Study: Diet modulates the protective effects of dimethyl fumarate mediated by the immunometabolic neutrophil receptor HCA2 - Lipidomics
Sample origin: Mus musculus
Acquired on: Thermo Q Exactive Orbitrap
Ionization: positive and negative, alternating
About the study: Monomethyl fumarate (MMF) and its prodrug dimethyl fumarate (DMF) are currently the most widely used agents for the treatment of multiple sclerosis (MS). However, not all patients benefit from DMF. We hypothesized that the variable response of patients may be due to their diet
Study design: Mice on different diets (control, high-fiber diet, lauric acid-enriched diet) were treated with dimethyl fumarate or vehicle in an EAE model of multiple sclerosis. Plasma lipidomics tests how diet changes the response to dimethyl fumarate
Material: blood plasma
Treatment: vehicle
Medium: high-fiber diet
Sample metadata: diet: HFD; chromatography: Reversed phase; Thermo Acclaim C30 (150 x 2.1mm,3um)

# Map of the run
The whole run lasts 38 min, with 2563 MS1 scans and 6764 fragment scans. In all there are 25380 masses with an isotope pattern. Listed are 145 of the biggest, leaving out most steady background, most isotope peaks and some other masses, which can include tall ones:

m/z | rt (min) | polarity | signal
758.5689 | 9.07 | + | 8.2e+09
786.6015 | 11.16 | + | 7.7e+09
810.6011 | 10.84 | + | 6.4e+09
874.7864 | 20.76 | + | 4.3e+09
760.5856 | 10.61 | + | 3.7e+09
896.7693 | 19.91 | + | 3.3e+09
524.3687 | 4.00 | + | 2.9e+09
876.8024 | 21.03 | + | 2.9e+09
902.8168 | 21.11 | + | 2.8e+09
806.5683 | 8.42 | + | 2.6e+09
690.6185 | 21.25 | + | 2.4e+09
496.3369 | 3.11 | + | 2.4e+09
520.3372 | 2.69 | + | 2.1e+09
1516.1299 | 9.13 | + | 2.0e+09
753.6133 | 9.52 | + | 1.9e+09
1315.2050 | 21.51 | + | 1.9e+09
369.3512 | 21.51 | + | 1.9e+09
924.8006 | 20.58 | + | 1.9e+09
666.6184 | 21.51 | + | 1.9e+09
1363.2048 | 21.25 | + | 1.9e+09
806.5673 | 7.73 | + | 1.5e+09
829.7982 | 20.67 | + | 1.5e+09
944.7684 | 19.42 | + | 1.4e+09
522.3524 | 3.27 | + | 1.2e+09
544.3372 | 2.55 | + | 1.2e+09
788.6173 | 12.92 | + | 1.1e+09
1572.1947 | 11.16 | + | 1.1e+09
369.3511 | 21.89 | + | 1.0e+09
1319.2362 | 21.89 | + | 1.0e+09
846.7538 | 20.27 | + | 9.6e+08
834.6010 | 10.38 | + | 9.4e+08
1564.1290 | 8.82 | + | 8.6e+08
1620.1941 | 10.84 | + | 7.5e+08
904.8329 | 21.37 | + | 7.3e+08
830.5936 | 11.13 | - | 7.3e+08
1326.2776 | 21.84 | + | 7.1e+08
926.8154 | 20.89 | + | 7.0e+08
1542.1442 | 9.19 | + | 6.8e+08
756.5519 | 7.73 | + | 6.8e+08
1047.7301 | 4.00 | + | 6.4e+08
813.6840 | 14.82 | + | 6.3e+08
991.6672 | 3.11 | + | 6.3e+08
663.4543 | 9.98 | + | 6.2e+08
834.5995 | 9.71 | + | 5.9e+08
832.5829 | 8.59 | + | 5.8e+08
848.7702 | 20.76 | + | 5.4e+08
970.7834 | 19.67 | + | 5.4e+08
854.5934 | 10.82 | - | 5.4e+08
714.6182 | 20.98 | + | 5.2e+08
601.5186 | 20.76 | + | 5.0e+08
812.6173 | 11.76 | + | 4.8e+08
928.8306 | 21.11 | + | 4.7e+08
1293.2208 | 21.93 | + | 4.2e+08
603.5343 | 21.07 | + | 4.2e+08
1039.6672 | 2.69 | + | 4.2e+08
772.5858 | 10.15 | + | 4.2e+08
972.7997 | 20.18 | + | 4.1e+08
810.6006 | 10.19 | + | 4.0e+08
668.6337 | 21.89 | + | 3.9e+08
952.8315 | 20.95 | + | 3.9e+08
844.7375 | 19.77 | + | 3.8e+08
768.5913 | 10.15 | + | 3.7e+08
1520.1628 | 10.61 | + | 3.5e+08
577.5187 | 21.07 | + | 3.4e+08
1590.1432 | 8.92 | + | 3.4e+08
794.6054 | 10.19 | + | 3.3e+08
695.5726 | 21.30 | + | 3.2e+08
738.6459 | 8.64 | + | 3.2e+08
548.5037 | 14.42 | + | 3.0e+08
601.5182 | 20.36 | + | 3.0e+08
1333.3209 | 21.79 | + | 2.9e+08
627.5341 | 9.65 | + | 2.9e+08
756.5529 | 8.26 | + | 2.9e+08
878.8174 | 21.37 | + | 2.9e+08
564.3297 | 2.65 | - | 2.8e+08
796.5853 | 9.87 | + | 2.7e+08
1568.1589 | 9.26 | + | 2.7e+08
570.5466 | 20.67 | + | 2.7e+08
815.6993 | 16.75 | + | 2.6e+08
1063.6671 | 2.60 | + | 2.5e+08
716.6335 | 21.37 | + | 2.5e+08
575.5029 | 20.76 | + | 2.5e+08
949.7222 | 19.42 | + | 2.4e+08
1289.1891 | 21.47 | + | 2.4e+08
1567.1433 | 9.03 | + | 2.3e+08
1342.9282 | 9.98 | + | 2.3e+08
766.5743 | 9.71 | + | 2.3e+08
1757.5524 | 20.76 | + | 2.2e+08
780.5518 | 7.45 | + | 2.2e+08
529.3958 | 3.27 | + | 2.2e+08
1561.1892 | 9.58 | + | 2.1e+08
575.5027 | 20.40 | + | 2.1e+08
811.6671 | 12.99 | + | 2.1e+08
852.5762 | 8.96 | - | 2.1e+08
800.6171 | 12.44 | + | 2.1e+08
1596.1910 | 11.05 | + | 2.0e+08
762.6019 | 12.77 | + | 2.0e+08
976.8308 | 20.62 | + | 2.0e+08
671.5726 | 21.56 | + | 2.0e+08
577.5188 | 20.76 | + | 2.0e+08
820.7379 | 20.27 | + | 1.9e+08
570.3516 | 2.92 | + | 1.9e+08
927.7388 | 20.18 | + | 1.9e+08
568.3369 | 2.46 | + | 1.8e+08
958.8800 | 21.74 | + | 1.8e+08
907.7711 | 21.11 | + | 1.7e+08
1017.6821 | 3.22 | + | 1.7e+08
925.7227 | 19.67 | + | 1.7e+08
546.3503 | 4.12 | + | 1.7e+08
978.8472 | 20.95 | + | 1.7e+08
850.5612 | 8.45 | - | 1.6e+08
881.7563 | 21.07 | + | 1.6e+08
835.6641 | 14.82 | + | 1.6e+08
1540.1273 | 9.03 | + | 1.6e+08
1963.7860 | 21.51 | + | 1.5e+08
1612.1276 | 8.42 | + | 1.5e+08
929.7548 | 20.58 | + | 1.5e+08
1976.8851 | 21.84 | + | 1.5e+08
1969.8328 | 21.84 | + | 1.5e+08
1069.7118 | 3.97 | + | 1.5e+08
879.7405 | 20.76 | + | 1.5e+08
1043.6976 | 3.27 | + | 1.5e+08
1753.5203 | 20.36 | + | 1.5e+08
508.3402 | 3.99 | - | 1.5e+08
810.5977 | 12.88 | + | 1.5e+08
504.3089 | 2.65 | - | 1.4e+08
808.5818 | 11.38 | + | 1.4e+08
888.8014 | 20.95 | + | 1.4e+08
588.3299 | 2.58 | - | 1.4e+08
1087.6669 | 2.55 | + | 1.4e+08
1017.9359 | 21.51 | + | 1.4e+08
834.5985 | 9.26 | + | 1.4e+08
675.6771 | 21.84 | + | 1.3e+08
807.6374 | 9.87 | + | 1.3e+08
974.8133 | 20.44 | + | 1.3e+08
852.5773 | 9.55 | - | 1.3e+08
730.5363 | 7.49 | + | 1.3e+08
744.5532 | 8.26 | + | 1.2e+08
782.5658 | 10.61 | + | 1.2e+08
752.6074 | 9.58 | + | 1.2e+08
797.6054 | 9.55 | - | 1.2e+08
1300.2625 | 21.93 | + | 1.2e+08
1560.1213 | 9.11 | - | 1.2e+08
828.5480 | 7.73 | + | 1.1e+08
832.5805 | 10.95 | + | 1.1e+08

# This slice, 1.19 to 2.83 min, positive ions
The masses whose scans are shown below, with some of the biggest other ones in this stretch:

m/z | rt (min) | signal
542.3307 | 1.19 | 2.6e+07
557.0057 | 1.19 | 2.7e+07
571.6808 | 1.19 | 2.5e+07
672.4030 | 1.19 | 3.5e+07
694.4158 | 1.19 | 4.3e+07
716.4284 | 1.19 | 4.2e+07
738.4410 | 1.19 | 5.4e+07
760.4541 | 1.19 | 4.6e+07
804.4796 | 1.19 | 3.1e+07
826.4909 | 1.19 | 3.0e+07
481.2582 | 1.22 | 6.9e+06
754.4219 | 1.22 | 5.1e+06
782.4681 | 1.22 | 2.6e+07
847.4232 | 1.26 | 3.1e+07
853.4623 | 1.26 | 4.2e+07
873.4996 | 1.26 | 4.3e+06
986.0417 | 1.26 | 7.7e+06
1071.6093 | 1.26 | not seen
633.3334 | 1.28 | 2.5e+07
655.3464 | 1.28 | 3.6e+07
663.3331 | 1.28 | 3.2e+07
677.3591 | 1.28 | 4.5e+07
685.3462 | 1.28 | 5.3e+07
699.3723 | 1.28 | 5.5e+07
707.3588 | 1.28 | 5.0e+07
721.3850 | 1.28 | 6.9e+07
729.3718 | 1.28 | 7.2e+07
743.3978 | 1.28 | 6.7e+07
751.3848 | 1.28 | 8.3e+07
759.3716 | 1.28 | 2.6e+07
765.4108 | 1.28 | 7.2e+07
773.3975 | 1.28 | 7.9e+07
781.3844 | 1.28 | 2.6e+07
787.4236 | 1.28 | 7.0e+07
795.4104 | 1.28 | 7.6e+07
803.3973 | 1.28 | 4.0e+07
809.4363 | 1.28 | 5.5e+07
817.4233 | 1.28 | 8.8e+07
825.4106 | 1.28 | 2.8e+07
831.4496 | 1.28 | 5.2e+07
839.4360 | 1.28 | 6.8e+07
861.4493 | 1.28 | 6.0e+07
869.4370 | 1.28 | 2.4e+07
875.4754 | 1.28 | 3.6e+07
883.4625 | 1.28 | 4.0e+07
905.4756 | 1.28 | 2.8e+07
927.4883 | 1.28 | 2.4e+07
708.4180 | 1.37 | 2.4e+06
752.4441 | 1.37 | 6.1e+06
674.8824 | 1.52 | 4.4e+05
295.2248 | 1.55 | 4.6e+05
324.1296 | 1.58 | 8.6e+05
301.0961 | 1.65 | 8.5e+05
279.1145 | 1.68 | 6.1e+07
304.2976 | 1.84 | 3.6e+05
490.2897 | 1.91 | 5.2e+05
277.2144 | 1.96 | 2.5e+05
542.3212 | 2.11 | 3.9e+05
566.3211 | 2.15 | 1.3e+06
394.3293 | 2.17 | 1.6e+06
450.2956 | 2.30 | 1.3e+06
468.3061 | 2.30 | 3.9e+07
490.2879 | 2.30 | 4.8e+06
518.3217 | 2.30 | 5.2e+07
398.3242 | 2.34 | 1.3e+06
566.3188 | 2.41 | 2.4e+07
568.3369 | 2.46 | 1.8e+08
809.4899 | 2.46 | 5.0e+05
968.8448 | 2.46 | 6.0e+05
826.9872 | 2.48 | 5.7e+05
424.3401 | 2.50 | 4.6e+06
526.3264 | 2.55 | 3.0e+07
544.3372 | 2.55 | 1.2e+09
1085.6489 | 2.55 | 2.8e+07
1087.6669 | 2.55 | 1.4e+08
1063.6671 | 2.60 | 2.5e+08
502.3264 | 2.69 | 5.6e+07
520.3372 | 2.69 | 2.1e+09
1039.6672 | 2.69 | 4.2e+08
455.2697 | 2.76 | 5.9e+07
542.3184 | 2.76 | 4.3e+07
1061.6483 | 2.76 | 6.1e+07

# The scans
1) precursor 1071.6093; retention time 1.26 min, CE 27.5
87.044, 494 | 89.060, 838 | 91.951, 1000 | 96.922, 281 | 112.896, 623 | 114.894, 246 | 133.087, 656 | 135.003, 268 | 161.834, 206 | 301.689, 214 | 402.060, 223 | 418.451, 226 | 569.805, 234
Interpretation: By mass alone: 89.060 C4H9O2+, 87.044 C4H7O2+.

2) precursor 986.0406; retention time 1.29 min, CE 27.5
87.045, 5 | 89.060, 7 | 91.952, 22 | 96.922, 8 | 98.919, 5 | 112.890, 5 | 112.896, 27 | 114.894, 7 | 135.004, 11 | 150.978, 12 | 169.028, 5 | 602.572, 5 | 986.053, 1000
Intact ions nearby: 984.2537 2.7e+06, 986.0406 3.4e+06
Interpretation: By mass alone: 89.060 C4H9O2+, 87.045 C4H7O2+.

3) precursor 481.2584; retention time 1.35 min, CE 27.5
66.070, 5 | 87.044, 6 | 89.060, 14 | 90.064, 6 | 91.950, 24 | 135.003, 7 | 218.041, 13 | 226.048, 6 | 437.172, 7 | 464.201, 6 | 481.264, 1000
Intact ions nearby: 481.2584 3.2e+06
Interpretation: By mass alone: 89.060 C4H9O2+, 87.044 C4H7O2+.

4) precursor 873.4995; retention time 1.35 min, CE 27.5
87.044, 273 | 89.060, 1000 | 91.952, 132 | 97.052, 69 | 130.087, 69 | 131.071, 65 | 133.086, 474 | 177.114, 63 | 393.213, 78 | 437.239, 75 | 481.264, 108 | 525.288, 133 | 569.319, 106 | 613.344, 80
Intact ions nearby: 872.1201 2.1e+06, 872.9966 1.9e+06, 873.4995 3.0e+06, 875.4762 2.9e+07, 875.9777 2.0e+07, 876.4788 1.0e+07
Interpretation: By mass alone: 131.071 C6H11O3+, 89.060 C4H9O2+, 87.044 C4H7O2+.

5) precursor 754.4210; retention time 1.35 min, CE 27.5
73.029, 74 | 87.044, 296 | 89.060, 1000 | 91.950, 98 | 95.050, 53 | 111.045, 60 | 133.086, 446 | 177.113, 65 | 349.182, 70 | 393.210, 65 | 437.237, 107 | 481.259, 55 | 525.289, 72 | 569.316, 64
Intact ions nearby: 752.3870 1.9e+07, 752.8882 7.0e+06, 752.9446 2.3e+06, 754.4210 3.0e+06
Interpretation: By mass alone: 89.060 C4H9O2+, 87.044 C4H7O2+, 73.029 C3H5O2+.

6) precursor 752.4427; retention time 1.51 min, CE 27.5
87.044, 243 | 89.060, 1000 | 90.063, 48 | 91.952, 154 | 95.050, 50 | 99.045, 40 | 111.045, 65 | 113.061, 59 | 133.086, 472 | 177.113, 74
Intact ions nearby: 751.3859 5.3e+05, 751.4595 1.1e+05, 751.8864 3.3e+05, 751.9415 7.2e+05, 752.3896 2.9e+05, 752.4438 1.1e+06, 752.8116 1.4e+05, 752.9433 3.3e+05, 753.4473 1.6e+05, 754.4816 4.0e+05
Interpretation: Candidate ion formulas, none certain: C36H66NO15+ 0.26. By mass alone: 113.061 C6H9O2+, 89.060 C4H9O2+, 87.044 C4H7O2+.

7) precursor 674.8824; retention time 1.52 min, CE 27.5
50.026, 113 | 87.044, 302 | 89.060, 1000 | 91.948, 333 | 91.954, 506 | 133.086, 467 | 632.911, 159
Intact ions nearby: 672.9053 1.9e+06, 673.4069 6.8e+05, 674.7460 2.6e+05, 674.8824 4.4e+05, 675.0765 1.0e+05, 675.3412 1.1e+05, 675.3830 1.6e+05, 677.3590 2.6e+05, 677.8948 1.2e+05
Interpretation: By mass alone: 89.060 C4H9O2+, 87.044 C4H7O2+. The spectrum may be mixed.

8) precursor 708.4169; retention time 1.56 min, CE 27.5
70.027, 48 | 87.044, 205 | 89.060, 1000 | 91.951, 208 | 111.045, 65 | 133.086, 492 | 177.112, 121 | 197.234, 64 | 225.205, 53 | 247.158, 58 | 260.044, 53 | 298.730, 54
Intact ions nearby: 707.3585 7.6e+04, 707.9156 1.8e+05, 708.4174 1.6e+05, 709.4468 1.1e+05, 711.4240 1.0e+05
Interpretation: By mass alone: 89.060 C4H9O2+, 87.044 C4H7O2+.

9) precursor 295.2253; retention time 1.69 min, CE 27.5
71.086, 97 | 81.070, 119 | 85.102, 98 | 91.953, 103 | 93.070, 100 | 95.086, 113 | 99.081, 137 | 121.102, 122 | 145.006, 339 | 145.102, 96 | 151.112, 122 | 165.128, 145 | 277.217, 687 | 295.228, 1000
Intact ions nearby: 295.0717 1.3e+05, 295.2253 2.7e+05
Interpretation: Composition C18H31O3+; not identified further. Estimated probability 0.98. Likely class: Fatty Acyls.
Peak assignments:
  71.086 = C5H11+
  81.070 = C6H9+
  85.102 = C6H13+
  93.070 = C7H9+
  95.086 = C7H11+
  99.081 = C6H11O+
  121.102 = C9H13+
  145.102 = C11H13+
  151.112 = C10H15O+
  165.128 = C11H17O+
  277.217 = C18H29O2+
  295.228 = precursor

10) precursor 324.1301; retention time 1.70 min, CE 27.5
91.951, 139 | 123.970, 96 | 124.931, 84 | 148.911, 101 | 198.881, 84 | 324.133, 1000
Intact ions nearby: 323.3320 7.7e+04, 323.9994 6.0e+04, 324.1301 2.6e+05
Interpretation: Best ion formula, uncertain: C16H19N3NaO3+. Another ion of the same compound would help confirm this.

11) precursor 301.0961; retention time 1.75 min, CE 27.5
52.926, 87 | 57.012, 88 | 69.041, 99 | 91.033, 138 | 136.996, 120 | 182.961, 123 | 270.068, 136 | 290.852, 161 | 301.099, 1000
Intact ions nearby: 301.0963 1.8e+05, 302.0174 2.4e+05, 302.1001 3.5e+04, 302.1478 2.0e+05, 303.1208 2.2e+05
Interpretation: Best ion formula, uncertain: C14H18N2NaO2S+. Another ion of the same compound would help confirm this.

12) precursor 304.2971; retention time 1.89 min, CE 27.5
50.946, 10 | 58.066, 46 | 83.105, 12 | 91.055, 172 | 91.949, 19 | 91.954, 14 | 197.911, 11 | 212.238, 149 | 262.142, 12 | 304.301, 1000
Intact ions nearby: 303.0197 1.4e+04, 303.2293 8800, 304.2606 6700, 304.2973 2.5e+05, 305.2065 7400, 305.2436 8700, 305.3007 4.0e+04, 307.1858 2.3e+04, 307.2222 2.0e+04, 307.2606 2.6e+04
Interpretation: [M]+ of C21H38N: Benzododecinium, CCCCCCCCCCCC[N+](C)(C)Cc1ccccc1, or an isomer much like it. Estimated probability 0.94. Likely class: Benzene and substituted derivatives.
Peak assignments:
  58.066 = C3H8N+
  91.055 = C7H7+
  212.238 = C14H30N+
  304.301 = precursor

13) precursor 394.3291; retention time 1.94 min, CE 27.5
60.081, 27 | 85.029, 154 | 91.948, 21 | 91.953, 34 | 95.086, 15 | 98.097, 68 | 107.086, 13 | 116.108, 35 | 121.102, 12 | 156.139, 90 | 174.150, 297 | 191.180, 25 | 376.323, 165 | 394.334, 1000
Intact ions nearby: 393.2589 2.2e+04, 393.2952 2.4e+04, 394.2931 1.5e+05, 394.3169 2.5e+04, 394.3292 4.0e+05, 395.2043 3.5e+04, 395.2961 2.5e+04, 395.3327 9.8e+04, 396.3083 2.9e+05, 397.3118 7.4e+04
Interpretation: Composition C24H44NO3+; not identified further. Estimated probability 0.97.
Peak assignments:
  60.081 = C3H10N+
  85.029 = C4H5O2+
  95.086 = C7H11+
  98.097 = C6H12N+
  107.086 = C8H11+
  116.108 = C6H14NO+
  121.102 = C9H13+
  156.139 = C9H18NO+
  174.150 = C9H20NO2+
  191.180 = C14H23+
  376.323 = C24H42NO2+
  394.334 = precursor

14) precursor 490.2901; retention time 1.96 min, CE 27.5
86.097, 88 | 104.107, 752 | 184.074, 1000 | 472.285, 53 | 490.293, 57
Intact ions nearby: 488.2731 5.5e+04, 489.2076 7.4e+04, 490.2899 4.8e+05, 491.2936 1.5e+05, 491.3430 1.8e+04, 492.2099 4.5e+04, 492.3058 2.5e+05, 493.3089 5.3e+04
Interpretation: LPC 16:3, C24H44NO7P, [M+H]+; lysophosphatidylcholine by its class-specific fragments. Double-bond position and branching are not determined.
Peak assignments:
  86.097 = C5H12N+
  104.107 = C5H14NO+
  184.074 = C5H15NO4P+
  472.285 = C24H43NO6P+
  490.293 = precursor

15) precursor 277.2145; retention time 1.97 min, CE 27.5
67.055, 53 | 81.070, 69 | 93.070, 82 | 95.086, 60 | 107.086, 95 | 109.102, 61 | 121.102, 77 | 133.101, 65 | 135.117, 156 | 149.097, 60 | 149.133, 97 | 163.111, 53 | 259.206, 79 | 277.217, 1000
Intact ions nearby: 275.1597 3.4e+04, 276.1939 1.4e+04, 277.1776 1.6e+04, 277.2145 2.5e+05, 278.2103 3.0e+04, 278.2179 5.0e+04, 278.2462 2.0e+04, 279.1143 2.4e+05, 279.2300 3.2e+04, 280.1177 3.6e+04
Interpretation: Best ion formula, uncertain: C18H29O2+. Estimated probability 0.80.
Peak assignments:
  67.055 = C5H7+
  81.070 = C6H9+
  93.070 = C7H9+
  95.086 = C7H11+
  107.086 = C8H11+
  109.102 = C8H13+
  121.102 = C9H13+
  133.101 = C10H13+
  135.117 = C10H15+
  149.097 = C10H13O+
  149.133 = C11H17+
  163.111 = C11H15O+
  259.206 = C18H27O+
  277.217 = precursor

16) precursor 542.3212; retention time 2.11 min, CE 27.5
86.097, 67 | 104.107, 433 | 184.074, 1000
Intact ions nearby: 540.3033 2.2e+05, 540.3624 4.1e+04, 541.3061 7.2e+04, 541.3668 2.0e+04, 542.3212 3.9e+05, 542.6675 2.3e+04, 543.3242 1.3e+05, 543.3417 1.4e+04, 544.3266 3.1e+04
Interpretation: Lipid: LPC 20:5 (C28H48NO7P, [M+H]+).
Peak assignments:
  86.097 = C5H12N+
  104.107 = C5H14NO+
  184.074 = C5H15NO4P+

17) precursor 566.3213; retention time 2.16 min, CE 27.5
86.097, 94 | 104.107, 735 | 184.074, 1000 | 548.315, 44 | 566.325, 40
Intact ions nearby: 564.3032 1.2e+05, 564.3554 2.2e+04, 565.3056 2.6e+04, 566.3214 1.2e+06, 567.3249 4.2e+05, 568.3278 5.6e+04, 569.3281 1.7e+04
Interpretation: Composition C28H50NNaO7P+; not identified further. Estimated probability 0.98. Likely class: Glycerophospholipids.
Peak assignments:
  86.097 = C5H12N+
  104.107 = C5H14NO+
  548.315 = C28H48NNaO6P+
  566.325 = precursor

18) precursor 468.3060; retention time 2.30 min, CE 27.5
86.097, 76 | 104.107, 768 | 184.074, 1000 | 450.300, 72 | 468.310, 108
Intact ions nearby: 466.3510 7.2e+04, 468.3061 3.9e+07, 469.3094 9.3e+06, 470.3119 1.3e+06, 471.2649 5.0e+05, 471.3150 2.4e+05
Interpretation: Fragments are those of a lysophosphatidylcholine. Mass fits LPC 14:0, C22H46NO7P, as [M+H]+.
Peak assignments:
  86.097 = C5H12N+
  104.107 = C5H14NO+
  184.074 = C5H15NO4P+
  450.300 = C22H45NO6P+
  468.310 = precursor

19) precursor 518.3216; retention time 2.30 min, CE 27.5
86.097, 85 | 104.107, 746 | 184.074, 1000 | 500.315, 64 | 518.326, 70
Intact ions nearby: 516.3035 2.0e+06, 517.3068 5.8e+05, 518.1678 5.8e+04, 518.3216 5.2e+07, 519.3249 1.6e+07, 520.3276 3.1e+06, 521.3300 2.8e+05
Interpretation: lysophosphatidylcholine; LPC 18:3; C26H48NO7P; [M+H]+.
Peak assignments:
  86.097 = C5H12N+
  104.107 = C5H14NO+
  184.074 = C5H15NO4P+
  500.315 = C26H47NO6P+
  518.326 = precursor

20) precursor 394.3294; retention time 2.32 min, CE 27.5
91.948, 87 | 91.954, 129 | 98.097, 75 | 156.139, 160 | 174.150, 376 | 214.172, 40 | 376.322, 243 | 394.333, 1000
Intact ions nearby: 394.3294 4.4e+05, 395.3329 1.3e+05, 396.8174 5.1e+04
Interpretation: Composition C24H44NO3+; not identified further. Estimated probability 0.97.
Peak assignments:
  98.097 = C6H12N+
  156.139 = C9H18NO+
  174.150 = C9H20NO2+
  376.322 = C24H42NO2+
  394.333 = precursor

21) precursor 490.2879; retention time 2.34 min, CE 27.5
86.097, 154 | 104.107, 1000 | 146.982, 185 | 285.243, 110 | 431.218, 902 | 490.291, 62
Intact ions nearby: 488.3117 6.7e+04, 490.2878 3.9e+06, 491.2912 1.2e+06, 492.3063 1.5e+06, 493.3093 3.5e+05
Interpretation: Elutes with scan 18, and together they fit one molecule, C22H46NO7P, as [M+H]+ there and [M+Na]+ here. C22H46NO7P, seen as [M+Na]+: LPC 14:0. Compound class: lysophosphatidylcholine.
Peak assignments:
  86.097 = C5H12N+
  104.107 = C5H14NO+
  146.982 = C2H5NaO4P+
  285.243 = C17H33O3+
  431.218 = C19H37NaO7P+
  490.291 = precursor

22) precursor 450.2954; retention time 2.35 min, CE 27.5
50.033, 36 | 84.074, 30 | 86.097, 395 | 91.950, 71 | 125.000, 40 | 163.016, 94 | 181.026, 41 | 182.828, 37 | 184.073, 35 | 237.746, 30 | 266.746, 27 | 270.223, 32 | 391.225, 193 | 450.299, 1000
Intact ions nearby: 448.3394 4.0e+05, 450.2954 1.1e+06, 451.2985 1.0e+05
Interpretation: Composition C22H45NO6P+; not identified further. Estimated probability 0.98. Likely class: Glycerophospholipids.
Peak assignments:
  86.097 = C5H12N+
  125.000 = C2H6O4P+
  163.016 = C5H8O4P+
  181.026 = C5H10O5P+
  184.073 = C5H15NO4P+
  270.223 = C19H28N+
  391.225 = C19H36O6P+
  450.299 = precursor

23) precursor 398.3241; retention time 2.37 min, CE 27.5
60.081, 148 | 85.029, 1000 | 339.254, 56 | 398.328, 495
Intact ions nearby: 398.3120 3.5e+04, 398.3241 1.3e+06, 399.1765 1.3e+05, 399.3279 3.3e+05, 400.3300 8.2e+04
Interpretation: Composition C23H44NO4+; not identified further. Estimated probability 1.00.
Peak assignments:
  60.081 = C3H10N+
  85.029 = C4H5O2+
  339.254 = C20H35O4+
  398.328 = precursor

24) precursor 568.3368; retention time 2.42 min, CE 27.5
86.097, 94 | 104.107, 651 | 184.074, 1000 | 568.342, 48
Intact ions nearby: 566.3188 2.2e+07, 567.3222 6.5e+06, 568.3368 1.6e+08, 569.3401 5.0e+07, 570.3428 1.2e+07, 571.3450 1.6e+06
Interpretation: Lipid: LPC 22:6 (C30H50NO7P, [M+H]+).
Peak assignments:
  86.097 = C5H12N+
  104.107 = C5H14NO+
  184.074 = C5H15NO4P+
  568.342 = precursor

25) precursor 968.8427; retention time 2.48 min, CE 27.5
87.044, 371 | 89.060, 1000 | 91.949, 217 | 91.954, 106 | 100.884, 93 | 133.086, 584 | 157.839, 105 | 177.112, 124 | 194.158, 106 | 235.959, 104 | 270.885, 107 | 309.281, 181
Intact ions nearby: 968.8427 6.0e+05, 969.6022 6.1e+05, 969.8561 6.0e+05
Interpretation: By mass alone: 89.060 C4H9O2+, 87.044 C4H7O2+.

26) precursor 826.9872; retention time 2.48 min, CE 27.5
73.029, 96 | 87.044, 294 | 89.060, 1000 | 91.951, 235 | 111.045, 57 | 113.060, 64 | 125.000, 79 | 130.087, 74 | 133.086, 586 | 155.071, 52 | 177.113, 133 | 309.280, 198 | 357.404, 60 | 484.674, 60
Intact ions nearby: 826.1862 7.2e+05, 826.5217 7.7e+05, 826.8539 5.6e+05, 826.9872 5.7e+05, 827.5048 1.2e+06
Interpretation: By mass alone: 89.060 C4H9O2+, 87.044 C4H7O2+, 73.029 C3H5O2+. The spectrum may be mixed.

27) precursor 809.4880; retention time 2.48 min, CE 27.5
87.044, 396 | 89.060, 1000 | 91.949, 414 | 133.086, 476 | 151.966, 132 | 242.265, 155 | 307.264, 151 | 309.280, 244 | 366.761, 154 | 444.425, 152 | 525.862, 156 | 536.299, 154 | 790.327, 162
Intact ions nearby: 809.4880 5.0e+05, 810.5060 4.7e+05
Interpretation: By mass alone: 89.060 C4H9O2+, 87.044 C4H7O2+.

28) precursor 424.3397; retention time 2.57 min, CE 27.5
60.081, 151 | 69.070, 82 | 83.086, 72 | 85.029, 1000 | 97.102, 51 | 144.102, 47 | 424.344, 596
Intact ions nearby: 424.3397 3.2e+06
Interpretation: Composition C25H46NO4+; not identified further. Estimated probability 1.00.
Peak assignments:
  60.081 = C3H10N+
  69.070 = C5H9+
  83.086 = C6H11+
  85.029 = C4H5O2+
  97.102 = C7H13+
  144.102 = C7H14NO2+
  424.344 = precursor

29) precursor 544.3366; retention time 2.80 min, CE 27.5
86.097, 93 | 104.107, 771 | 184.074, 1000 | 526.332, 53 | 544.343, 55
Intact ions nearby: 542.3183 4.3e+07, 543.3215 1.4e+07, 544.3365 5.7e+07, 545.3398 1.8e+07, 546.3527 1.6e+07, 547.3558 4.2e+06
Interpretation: Lipid: LPC 20:4 (C28H50NO7P, [M+H]+).
Peak assignments:
  86.097 = C5H12N+
  104.107 = C5H14NO+
  184.074 = C5H15NO4P+
  526.332 = C28H49NO6P+
  544.343 = precursor

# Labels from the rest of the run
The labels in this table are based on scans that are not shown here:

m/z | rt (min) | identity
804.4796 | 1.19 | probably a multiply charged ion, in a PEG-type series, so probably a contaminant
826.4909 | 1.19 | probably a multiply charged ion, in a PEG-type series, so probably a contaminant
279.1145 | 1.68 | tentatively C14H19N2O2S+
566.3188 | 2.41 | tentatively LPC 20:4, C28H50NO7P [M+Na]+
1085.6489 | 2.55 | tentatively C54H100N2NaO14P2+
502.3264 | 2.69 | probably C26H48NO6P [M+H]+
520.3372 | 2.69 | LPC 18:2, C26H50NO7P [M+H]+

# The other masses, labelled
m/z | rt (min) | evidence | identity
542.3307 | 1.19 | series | probably an ethoxylated polymer, one of a series with steps of C2H4O
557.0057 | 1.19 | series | probably an ethoxylated polymer, one of a series with steps of C2H4O
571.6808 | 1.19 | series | probably an ethoxylated polymer, one of a series with steps of C2H4O
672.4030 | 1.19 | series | probably an ethoxylated polymer, one of a series with steps of C2H4O
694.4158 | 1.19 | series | probably an ethoxylated polymer, one of a series with steps of C2H4O
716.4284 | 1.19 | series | probably an ethoxylated polymer, one of a series with steps of C2H4O
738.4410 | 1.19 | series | probably an ethoxylated polymer, one of a series with steps of C2H4O
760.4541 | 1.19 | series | probably an ethoxylated polymer, one of a series with steps of C2H4O
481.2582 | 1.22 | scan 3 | unassigned
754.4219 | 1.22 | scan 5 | unassigned
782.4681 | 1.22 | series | probably an ethoxylated polymer, one of a series with steps of C2H4O
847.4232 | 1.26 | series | probably an ethoxylated polymer, one of a series with steps of C2H4O
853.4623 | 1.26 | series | probably an ethoxylated polymer, one of a series with steps of C2H4O
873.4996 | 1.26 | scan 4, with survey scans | probably an isotope peak of 872.9971
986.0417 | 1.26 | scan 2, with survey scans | probably an isotope peak of 985.5403
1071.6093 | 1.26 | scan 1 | unassigned
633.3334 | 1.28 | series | probably an ethoxylated polymer, one of a series with steps of C2H4O
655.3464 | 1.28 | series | probably an ethoxylated polymer, one of a series with steps of C2H4O
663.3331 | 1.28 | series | probably an ethoxylated polymer, one of a series with steps of C2H4O
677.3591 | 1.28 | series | probably an ethoxylated polymer, one of a series with steps of C2H4O
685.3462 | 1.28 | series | probably an ethoxylated polymer, one of a series with steps of C2H4O
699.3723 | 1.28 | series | probably an ethoxylated polymer, one of a series with steps of C2H4O
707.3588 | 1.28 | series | probably an ethoxylated polymer, one of a series with steps of C2H4O
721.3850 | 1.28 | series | probably an ethoxylated polymer, one of a series with steps of C2H4O
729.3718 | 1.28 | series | probably an ethoxylated polymer, one of a series with steps of C2H4O
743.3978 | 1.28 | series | probably an ethoxylated polymer, one of a series with steps of C2H4O
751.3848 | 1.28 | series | probably an ethoxylated polymer, one of a series with steps of C2H4O
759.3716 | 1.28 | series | probably an ethoxylated polymer, one of a series with steps of C2H4O
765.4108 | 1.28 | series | probably an ethoxylated polymer, one of a series with steps of C2H4O
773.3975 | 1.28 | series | probably an ethoxylated polymer, one of a series with steps of C2H4O
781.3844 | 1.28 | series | probably an ethoxylated polymer, one of a series with steps of C2H4O
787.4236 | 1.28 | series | probably an ethoxylated polymer, one of a series with steps of C2H4O
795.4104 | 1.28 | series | probably an ethoxylated polymer, one of a series with steps of C2H4O
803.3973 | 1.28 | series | probably an ethoxylated polymer, one of a series with steps of C2H4O
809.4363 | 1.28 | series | probably an ethoxylated polymer, one of a series with steps of C2H4O
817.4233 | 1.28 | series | probably an ethoxylated polymer, one of a series with steps of C2H4O
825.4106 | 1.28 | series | probably an ethoxylated polymer, one of a series with steps of C2H4O
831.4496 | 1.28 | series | probably an ethoxylated polymer, one of a series with steps of C2H4O
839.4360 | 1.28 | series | probably an ethoxylated polymer, one of a series with steps of C2H4O
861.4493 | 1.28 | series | probably an ethoxylated polymer, one of a series with steps of C2H4O
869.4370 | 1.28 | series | probably an ethoxylated polymer, one of a series with steps of C2H4O
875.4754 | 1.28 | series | probably an ethoxylated polymer, one of a series with steps of C2H4O
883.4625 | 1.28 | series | probably an ethoxylated polymer, one of a series with steps of C2H4O
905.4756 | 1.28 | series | probably an ethoxylated polymer, one of a series with steps of C2H4O
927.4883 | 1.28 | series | probably an ethoxylated polymer, one of a series with steps of C2H4O
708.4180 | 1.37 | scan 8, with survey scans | probably an isotope peak of 707.9164
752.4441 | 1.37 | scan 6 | unassigned
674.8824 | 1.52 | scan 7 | unassigned
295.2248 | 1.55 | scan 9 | C18H31O3+
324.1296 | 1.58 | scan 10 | tentatively C16H19N3NaO3+
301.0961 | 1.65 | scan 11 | tentatively C14H18N2NaO2S+
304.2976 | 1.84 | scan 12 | Benzododecinium or an isomer, C21H38N [M]+, usually a lab contaminant
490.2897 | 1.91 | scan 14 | LPC 16:3, C24H44NO7P [M+H]+
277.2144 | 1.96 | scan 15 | tentatively C18H29O2+
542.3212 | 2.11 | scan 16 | LPC 20:5, C28H48NO7P [M+H]+
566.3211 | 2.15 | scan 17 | C28H50NNaO7P+
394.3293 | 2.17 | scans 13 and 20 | C24H44NO3+
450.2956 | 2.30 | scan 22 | C22H45NO6P+
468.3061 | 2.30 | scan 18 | LPC 14:0, C22H46NO7P [M+H]+
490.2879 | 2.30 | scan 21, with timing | probably [M+Na]+ of the molecule that gives 468.3061 (LPC 14:0)
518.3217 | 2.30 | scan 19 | LPC 18:3, C26H48NO7P [M+H]+
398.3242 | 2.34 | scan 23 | C23H44NO4+
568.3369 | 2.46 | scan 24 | LPC 22:6, C30H50NO7P [M+H]+
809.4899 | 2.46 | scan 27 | unassigned
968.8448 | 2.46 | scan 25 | unassigned
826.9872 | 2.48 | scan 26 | unassigned
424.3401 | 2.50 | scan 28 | C25H46NO4+
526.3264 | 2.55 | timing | probably [M+H-H2O]+ of the molecule that gives 544.3372 (LPC 20:4)
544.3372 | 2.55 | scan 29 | LPC 20:4, C28H50NO7P [M+H]+
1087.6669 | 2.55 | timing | probably [2M+H]+ of the molecule that gives 544.3372 (LPC 20:4)
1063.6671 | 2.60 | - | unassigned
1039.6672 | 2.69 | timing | probably [2M+H]+ of the molecule that gives 520.3372 (LPC 18:2)
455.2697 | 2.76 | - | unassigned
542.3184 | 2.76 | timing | probably [M+Na]+ of the molecule that gives 520.3372 (LPC 18:2)
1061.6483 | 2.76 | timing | probably [2M+Na]+ of the molecule that gives 520.3372 (LPC 18:2)

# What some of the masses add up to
- At 2.30 min, 2 masses probably come from one molecule, LPC 14:0 (C22H46NO7P): 468.3061 [M+H]+ and 490.2879 [M+Na]+.
- At 2.55 min, 3 masses probably come from one molecule, LPC 20:4 (C28H50NO7P): 544.3372 [M+H]+, 526.3264 [M+H-H2O]+ and 1087.6669 [2M+H]+.
- At 2.69 min, 4 masses probably come from one molecule, LPC 18:2 (C26H50NO7P): 520.3372 [M+H]+, 542.3184 [M+Na]+, 1039.6672 [2M+H]+ and 1061.6483 [2M+Na]+.